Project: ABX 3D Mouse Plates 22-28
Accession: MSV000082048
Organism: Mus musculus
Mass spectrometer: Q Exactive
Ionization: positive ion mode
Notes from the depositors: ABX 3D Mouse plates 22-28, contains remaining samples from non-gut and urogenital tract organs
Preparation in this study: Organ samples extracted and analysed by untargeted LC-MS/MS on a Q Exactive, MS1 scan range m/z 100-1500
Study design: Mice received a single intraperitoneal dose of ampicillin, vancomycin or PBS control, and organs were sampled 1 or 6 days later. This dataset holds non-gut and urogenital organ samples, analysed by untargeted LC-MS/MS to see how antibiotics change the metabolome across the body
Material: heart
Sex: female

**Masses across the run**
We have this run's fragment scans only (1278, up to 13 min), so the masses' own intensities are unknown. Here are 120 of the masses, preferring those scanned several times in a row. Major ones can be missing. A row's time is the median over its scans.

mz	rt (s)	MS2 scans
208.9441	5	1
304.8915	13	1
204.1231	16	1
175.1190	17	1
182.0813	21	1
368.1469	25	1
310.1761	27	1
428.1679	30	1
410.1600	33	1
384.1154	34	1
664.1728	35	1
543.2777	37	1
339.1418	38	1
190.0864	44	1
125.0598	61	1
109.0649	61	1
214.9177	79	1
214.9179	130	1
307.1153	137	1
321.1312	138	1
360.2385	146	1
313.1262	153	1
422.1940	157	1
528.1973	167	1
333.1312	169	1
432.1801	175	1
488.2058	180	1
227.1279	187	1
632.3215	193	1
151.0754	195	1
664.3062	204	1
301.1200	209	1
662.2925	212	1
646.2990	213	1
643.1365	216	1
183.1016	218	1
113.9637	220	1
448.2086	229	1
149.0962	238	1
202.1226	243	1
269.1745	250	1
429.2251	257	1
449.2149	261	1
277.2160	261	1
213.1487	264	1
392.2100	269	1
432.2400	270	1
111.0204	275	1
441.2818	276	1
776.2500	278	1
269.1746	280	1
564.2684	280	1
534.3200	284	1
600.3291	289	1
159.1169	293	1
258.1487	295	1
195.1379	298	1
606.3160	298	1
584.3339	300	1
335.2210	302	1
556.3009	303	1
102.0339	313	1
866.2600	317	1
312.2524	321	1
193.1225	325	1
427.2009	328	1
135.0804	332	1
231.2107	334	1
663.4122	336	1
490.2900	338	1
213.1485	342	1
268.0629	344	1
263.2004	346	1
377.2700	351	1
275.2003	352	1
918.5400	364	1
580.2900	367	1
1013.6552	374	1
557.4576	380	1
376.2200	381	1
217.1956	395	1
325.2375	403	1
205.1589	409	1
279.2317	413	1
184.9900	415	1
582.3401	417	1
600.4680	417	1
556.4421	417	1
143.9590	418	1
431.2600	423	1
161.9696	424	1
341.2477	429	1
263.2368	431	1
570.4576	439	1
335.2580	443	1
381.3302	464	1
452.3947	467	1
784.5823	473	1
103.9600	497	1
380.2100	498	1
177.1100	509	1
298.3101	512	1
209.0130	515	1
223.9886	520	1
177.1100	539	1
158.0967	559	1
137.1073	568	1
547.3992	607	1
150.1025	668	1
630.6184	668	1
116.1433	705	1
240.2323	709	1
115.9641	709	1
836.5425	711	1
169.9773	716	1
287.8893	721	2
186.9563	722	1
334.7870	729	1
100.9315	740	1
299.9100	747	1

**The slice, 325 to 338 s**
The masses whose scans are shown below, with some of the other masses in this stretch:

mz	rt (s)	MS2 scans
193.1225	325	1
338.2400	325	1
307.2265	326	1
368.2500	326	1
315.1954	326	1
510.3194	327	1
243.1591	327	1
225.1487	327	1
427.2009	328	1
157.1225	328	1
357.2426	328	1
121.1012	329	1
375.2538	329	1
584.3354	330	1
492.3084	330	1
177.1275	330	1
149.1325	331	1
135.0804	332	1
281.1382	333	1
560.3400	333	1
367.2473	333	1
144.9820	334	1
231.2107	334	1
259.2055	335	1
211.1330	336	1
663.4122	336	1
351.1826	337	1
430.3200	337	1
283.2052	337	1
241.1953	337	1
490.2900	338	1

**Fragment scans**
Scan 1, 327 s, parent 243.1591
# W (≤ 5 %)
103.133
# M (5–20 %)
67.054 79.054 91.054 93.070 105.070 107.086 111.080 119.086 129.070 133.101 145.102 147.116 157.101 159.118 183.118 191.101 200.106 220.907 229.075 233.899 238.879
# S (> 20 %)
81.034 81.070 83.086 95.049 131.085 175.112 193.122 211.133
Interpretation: Ion C13H23O4+, likely [M+H]+ of C13H22O4; structure open. Confidence 0.92.
Assigned peaks:
  m/z 67.054 C5H7+
  m/z 79.054 C6H7+
  m/z 81.034 C5H5O+
  m/z 81.070 C6H9+
  m/z 83.086 C6H11+
  m/z 91.054 C7H7+
  m/z 93.070 C7H9+
  m/z 95.049 C6H7O+
  m/z 105.070 C8H9+
  m/z 107.086 C8H11+
  m/z 111.080 C7H11O+
  m/z 119.086 C9H11+
  m/z 129.070 C10H9+
  m/z 131.085 C10H11+
  m/z 133.101 C10H13+
  m/z 145.102 C11H13+
  m/z 147.116 C11H15+
  m/z 157.101 C12H13+
  m/z 159.118 C12H15+
  m/z 175.112 C12H15O+
  m/z 193.122 C12H17O2+
  m/z 211.133 C12H19O3+ loss of CH4O

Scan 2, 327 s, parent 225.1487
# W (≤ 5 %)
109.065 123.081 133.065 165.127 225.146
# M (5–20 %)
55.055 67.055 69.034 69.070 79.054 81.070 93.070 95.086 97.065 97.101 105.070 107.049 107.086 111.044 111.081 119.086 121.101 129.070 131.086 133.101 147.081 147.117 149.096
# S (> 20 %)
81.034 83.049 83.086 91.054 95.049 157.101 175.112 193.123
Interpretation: Elutes with scan 1, and together they fit one molecule, C13H22O4, as [M+H]+ there and [M+H-H2O]+ here. So this ion is probably C13H21O3+.
Assigned peaks:
  m/z 55.055 C4H7+
  m/z 67.055 C5H7+
  m/z 69.034 C4H5O+
  m/z 69.070 C5H9+
  m/z 79.054 C6H7+
  m/z 81.034 C5H5O+
  m/z 81.070 C6H9+
  m/z 83.049 C5H7O+
  m/z 83.086 C6H11+
  m/z 91.054 C7H7+
  m/z 93.070 C7H9+
  m/z 95.049 C6H7O+
  m/z 95.086 C7H11+
  m/z 97.065 C6H9O+
  m/z 97.101 C7H13+
  m/z 105.070 C8H9+
  m/z 107.049 C7H7O+
  m/z 107.086 C8H11+
  m/z 111.044 C6H7O2+
  m/z 111.081 C7H11O+
  m/z 119.086 C9H11+
  m/z 121.101 C9H13+
  m/z 129.070 C10H9+
  m/z 131.086 C10H11+
  m/z 133.101 C10H13+ loss of C3H8O3
  m/z 147.081 C10H11O+
  m/z 147.117 C11H15+ loss of C2H6O3
  m/z 149.096 C10H13O+ loss of C3H8O2
  m/z 157.101 C12H13+
  m/z 165.127 C11H17O+ loss of C2H4O2
  m/z 175.112 C12H15O+
  m/z 193.123 C12H17O2+ loss of CH4O
Structure candidates for C13H20O3 [M+H]+, most likely first:
  methyl 8-(furan-2-yl)octanoate, COC(=O)CCCCCCCc1ccco1 (27%)
  something else (73%)

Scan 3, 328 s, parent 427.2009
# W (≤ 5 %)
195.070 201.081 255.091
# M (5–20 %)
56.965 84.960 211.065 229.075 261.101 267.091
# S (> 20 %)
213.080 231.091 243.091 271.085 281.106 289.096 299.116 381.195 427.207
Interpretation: Neutral losses: CH2O2 to 381.195. Tentative formulas, best first: C18H37O7P2+ 0.27. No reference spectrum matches.

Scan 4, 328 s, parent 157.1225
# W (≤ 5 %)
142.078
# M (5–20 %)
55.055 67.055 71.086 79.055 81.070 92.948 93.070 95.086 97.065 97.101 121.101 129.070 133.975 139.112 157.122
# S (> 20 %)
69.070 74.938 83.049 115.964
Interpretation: Composition C9H17O2+; not identified further. A better scan would help confirm this. Much of the strong signal is not assigned to this ion.

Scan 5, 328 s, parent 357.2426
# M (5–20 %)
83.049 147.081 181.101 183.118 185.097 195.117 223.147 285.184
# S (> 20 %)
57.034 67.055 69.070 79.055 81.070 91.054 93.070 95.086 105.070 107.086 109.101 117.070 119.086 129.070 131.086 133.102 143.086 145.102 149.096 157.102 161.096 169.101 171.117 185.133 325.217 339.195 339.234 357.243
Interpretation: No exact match. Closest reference: dydrogesterone, CC(=O)C1CCC2C3C=CC4=CC(=O)CCC4(C)C3CCC12C ([M+H]+ 313.2162), shifted by +44.0262 (+C2H4O). Likely C23H32O3, observed as [M+H]+. Treat the relationship as a lead only.
Assigned peaks:
  m/z 67.055 C5H7+
  m/z 79.055 C6H7+
  m/z 81.070 C6H9+
  m/z 83.049 C5H7O+
  m/z 91.054 C7H7+
  m/z 93.070 C7H9+
  m/z 95.086 C7H11+
  m/z 105.070 C8H9+
  m/z 107.086 C8H11+
  m/z 109.101 C8H13+
  m/z 117.070 C9H9+
  m/z 119.086 C9H11+
  m/z 129.070 C10H9+
  m/z 131.086 C10H11+
  m/z 133.102 C10H13+
  m/z 143.086 C11H11+
  m/z 145.102 C11H13+
  m/z 147.081 C10H11O+
  m/z 149.096 C10H13O+
  m/z 157.102 C12H13+
  m/z 161.096 C11H13O+
  m/z 169.101 C13H13+
  m/z 171.117 C13H15+
  m/z 181.101 C14H13+
  m/z 183.118 C14H15+
  m/z 185.097 C13H13O+
  m/z 185.133 C14H17+
  m/z 195.117 C15H15+
  m/z 357.243 precursor

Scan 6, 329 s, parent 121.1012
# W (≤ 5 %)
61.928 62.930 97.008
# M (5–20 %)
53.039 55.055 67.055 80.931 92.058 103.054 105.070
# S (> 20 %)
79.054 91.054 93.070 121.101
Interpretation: Composition C9H13+; not identified further. Confidence 1.00.
Assigned peaks:
  m/z 53.039 C4H5+ loss of C5H8
  m/z 55.055 C4H7+ loss of C5H6
  m/z 67.055 C5H7+ loss of C4H6
  m/z 79.054 C6H7+ loss of C3H6
  m/z 91.054 C7H7+ loss of C2H6
  m/z 93.070 C7H9+ loss of C2H4
  m/z 105.070 C8H9+ loss of CH4
  m/z 121.101 precursor

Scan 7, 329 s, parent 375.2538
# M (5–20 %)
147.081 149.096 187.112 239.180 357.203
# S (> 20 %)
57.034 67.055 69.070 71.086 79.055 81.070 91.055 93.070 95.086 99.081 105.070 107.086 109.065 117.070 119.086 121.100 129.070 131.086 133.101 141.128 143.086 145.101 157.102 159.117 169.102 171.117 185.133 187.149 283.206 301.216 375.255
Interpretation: Composition C23H35O4+; not identified further. Confidence 0.98.
Assigned peaks:
  m/z 57.034 C3H5O+
  m/z 67.055 C5H7+
  m/z 69.070 C5H9+
  m/z 71.086 C5H11+
  m/z 79.055 C6H7+
  m/z 81.070 C6H9+
  m/z 91.055 C7H7+
  m/z 93.070 C7H9+
  m/z 95.086 C7H11+
  m/z 99.081 C6H11O+
  m/z 105.070 C8H9+
  m/z 107.086 C8H11+
  m/z 109.065 C7H9O+
  m/z 117.070 C9H9+
  m/z 119.086 C9H11+
  m/z 121.100 C9H13+
  m/z 129.070 C10H9+
  m/z 131.086 C10H11+
  m/z 133.101 C10H13+
  m/z 141.128 C9H17O+
  m/z 143.086 C11H11+
  m/z 145.101 C11H13+
  m/z 147.081 C10H11O+
  m/z 149.096 C10H13O+
  m/z 157.102 C12H13+
  m/z 159.117 C12H15+
  m/z 169.102 C13H13+
  m/z 171.117 C13H15+
  m/z 185.133 C14H17+
  m/z 187.112 C13H15O+
  m/z 187.149 C14H19+
  m/z 239.180 C18H23+
  m/z 283.206 C20H27O+ loss of C3H8O3
  m/z 301.216 C20H29O2+ loss of C3H6O2
  m/z 375.255 precursor

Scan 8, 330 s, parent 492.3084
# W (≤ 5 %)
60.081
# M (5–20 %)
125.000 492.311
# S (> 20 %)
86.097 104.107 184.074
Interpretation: Fragments are those of a lysophosphatidylcholine. Mass fits LPC 16:2, C24H46NO7P, as [M+H]+.
Assigned peaks:
  m/z 86.097 C5H12N+
  m/z 104.107 C5H14NO+
  m/z 125.000 C2H6O4P+
  m/z 184.074 C5H15NO4P+
  m/z 492.311 precursor

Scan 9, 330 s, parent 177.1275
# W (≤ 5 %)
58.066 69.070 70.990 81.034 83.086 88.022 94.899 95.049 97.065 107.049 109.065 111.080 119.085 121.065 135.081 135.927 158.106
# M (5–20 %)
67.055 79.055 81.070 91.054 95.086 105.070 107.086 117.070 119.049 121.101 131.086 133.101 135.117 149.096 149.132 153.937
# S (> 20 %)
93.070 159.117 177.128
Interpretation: Composition C12H17O+; not identified further. Confidence 1.00.
Assigned peaks:
  m/z 67.055 C5H7+
  m/z 69.070 C5H9+
  m/z 79.055 C6H7+ loss of C6H10O
  m/z 81.034 C5H5O+ loss of C7H12
  m/z 81.070 C6H9+ loss of C6H8O
  m/z 83.086 C6H11+ loss of C6H6O
  m/z 91.054 C7H7+ loss of C5H10O
  m/z 93.070 C7H9+ loss of C5H8O
  m/z 95.049 C6H7O+ loss of C6H10
  m/z 95.086 C7H11+ loss of C5H6O
  m/z 97.065 C6H9O+ loss of C6H8
  m/z 105.070 C8H9+ loss of C4H8O
  m/z 107.049 C7H7O+ loss of C5H10
  m/z 107.086 C8H11+ loss of C4H6O
  m/z 109.065 C7H9O+ loss of C5H8
  m/z 111.080 C7H11O+ loss of C5H6
  m/z 117.070 C9H9+ loss of C3H8O
  m/z 119.049 C8H7O+ loss of C4H10
  m/z 119.085 C9H11+ loss of C3H6O
  m/z 121.065 C8H9O+ loss of C4H8
  m/z 121.101 C9H13+ loss of C3H4O
  m/z 131.086 C10H11+ loss of C2H6O
  m/z 133.101 C10H13+ loss of C2H4O
  m/z 135.081 C9H11O+ loss of C3H6
  m/z 135.117 C10H15+ loss of C2H2O
  m/z 149.096 C10H13O+ loss of C2H4
  m/z 149.132 C11H17+ loss of CO
  m/z 159.117 C12H15+ loss of H2O
  m/z 177.128 precursor

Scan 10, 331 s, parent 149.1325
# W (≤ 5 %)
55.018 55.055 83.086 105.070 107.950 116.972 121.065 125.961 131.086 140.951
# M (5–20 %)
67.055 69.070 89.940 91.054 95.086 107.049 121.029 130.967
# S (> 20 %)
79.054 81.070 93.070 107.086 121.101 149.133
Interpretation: Composition C11H17+; not identified further. Confidence 1.00.
Assigned peaks:
  m/z 67.055 C5H7+ loss of C6H10
  m/z 69.070 C5H9+ loss of C6H8
  m/z 79.054 C6H7+ loss of C5H10
  m/z 81.070 C6H9+ loss of C5H8
  m/z 83.086 C6H11+ loss of C5H6
  m/z 91.054 C7H7+ loss of C4H10
  m/z 93.070 C7H9+ loss of C4H8
  m/z 95.086 C7H11+ loss of C4H6
  m/z 105.070 C8H9+ loss of C3H8
  m/z 107.086 C8H11+ loss of C3H6
  m/z 121.101 C9H13+ loss of C2H4
  m/z 149.133 precursor

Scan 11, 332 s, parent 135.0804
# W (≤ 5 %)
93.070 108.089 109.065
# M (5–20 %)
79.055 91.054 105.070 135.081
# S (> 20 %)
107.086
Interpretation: Composition C9H11O+; not identified further. Confidence 1.00. Class: Benzene and substituted derivatives.
Assigned peaks:
  m/z 79.055 C6H7+ loss of C3H4O
  m/z 91.054 C7H7+ loss of C2H4O
  m/z 105.070 C8H9+ loss of CH2O
  m/z 107.086 C8H11+ loss of CO
  m/z 135.081 precursor

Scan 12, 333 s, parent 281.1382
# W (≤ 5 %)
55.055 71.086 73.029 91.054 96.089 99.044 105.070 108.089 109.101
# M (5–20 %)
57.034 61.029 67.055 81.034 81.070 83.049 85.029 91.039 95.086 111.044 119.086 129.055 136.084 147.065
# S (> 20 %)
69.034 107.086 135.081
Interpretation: Composition C15H21O5+; not identified further. Confidence 1.00.
Assigned peaks:
  m/z 55.055 C4H7+
  m/z 57.034 C3H5O+
  m/z 61.029 C2H5O2+
  m/z 67.055 C5H7+
  m/z 69.034 C4H5O+
  m/z 81.034 C5H5O+
  m/z 81.070 C6H9+
  m/z 83.049 C5H7O+
  m/z 85.029 C4H5O2+
  m/z 91.039 C3H7O3+
  m/z 95.086 C7H11+
  m/z 107.086 C8H11+
  m/z 111.044 C6H7O2+
  m/z 119.086 C9H11+
  m/z 129.055 C6H9O3+
  m/z 135.081 C9H11O+
  m/z 147.065 C6H11O4+
Structure candidates for C15H22O6 [M+H-H2O]+, most likely first:
  Cc1ccc(C2OC(CO)C(O)C(C(O)CO)O2)cc1C (27%)
  Cc1ccc(C2OCC(O)C(C(O)C(O)CO)O2)cc1C (9%)
  Cc1ccc(C2OCC(O)C(C(O)C(O)CO)O2)c(C)c1 (7%)
  something else (57%)

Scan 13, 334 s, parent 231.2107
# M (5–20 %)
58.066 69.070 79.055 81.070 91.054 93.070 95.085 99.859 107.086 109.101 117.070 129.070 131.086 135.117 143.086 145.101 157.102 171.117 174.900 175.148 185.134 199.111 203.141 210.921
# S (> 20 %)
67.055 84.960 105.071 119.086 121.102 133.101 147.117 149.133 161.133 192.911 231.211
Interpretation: Composition C17H27+; not identified further. Confidence 0.97.
Assigned peaks:
  m/z 67.055 C5H7+
  m/z 69.070 C5H9+
  m/z 79.055 C6H7+
  m/z 81.070 C6H9+
  m/z 91.054 C7H7+
  m/z 93.070 C7H9+
  m/z 95.085 C7H11+
  m/z 105.071 C8H9+
  m/z 107.086 C8H11+
  m/z 109.101 C8H13+
  m/z 117.070 C9H9+
  m/z 119.086 C9H11+
  m/z 121.102 C9H13+
  m/z 131.086 C10H11+
  m/z 133.101 C10H13+ loss of C7H14
  m/z 135.117 C10H15+ loss of C7H12
  m/z 145.101 C11H13+ loss of C6H14
  m/z 147.117 C11H15+ loss of C6H12
  m/z 149.133 C11H17+ loss of C6H10
  m/z 161.133 C12H17+ loss of C5H10
  m/z 175.148 C13H19+ loss of C4H8
  m/z 231.211 precursor

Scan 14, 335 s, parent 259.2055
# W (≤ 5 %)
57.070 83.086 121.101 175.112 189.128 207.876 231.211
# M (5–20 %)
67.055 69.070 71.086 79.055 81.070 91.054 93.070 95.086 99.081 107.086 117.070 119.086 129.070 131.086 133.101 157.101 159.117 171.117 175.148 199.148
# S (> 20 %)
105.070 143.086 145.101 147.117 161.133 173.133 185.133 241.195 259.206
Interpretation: Composition C18H27O+; not identified further. Confidence 1.00.
Assigned peaks:
  m/z 57.070 C4H9+
  m/z 67.055 C5H7+
  m/z 69.070 C5H9+
  m/z 71.086 C5H11+
  m/z 79.055 C6H7+
  m/z 81.070 C6H9+
  m/z 83.086 C6H11+
  m/z 91.054 C7H7+
  m/z 93.070 C7H9+
  m/z 95.086 C7H11+
  m/z 99.081 C6H11O+
  m/z 105.070 C8H9+
  m/z 107.086 C8H11+
  m/z 117.070 C9H9+
  m/z 119.086 C9H11+
  m/z 121.101 C9H13+
  m/z 129.070 C10H9+
  m/z 131.086 C10H11+
  m/z 133.101 C10H13+
  m/z 143.086 C11H11+
  m/z 145.101 C11H13+
  m/z 147.117 C11H15+
  m/z 157.101 C12H13+
  m/z 159.117 C12H15+
  m/z 161.133 C12H17+ loss of C6H10O
  m/z 171.117 C13H15+ loss of C5H12O
  m/z 173.133 C13H17+ loss of C5H10O
  m/z 175.112 C12H15O+ loss of C6H12
  m/z 175.148 C13H19+ loss of C5H8O
  m/z 185.133 C14H17+ loss of C4H10O
  m/z 189.128 C13H17O+ loss of C5H10
  m/z 199.148 C15H19+ loss of C3H8O
  m/z 231.211 C17H27+ loss of CO
  m/z 241.195 C18H25+ loss of H2O
  m/z 259.206 precursor

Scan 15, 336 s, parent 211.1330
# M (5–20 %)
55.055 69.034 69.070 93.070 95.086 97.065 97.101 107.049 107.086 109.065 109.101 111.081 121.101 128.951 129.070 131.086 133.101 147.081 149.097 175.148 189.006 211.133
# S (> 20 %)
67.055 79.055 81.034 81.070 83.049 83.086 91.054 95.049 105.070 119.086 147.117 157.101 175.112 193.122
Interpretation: Composition C12H19O3+; not identified further. Confidence 1.00.
Assigned peaks:
  m/z 55.055 C4H7+
  m/z 67.055 C5H7+
  m/z 69.034 C4H5O+
  m/z 69.070 C5H9+
  m/z 79.055 C6H7+
  m/z 81.034 C5H5O+
  m/z 81.070 C6H9+
  m/z 83.049 C5H7O+
  m/z 83.086 C6H11+
  m/z 91.054 C7H7+
  m/z 93.070 C7H9+
  m/z 95.049 C6H7O+
  m/z 95.086 C7H11+
  m/z 97.065 C6H9O+
  m/z 97.101 C7H13+
  m/z 105.070 C8H9+
  m/z 107.049 C7H7O+
  m/z 107.086 C8H11+
  m/z 109.065 C7H9O+
  m/z 109.101 C8H13+
  m/z 111.081 C7H11O+
  m/z 119.086 C9H11+ loss of C3H8O3
  m/z 121.101 C9H13+ loss of C3H6O3
  m/z 129.070 C10H9+
  m/z 131.086 C10H11+
  m/z 133.101 C10H13+ loss of C2H6O3
  m/z 147.081 C10H11O+
  m/z 147.117 C11H15+ loss of CH2O2 + H2O
  m/z 149.097 C10H13O+ loss of C2H6O2
  m/z 157.101 C12H13+ loss of 3 H2O
  m/z 175.112 C12H15O+ loss of 2 H2O
  m/z 193.122 C12H17O2+ loss of H2O
  m/z 211.133 precursor

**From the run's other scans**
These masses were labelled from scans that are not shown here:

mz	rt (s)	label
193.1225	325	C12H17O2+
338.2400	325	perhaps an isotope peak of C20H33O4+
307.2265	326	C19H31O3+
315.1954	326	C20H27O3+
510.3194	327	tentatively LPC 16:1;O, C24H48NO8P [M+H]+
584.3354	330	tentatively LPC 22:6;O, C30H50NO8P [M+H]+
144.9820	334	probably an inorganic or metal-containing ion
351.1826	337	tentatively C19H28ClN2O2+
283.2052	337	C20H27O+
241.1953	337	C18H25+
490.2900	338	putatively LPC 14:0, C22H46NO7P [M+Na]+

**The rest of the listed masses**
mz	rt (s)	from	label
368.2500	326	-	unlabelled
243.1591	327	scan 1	probably C13H22O4 [M+H]+
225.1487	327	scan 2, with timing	probably [M+H-H2O]+ of the molecule that gives 243.1591 (C13H22O4)
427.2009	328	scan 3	unlabelled
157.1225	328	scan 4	probably C9H17O2+ (the spectrum may be mixed)
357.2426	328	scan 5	probably C23H32O3 [M+H]+
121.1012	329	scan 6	C9H13+
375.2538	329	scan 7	C23H35O4+
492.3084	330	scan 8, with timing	LPC 16:2, C24H46NO7P [M+H]+, though it may just be [M+H-H2O]+ of the molecule that gives 510.3194 (tentatively LPC 16:1;O)
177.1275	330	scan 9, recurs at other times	C12H17O+ (perhaps background, or a peak's tail)
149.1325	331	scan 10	C11H17+
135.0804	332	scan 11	C9H11O+
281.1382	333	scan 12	C15H21O5+
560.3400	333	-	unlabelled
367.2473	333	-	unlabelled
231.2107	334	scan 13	C17H27+
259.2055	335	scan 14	C18H27O+
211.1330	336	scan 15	C12H19O3+
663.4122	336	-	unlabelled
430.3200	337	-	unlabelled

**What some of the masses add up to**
- At 327 s, 2 masses probably come from one molecule, C13H22O4: 243.1591 [M+H]+ and 225.1487 [M+H-H2O]+.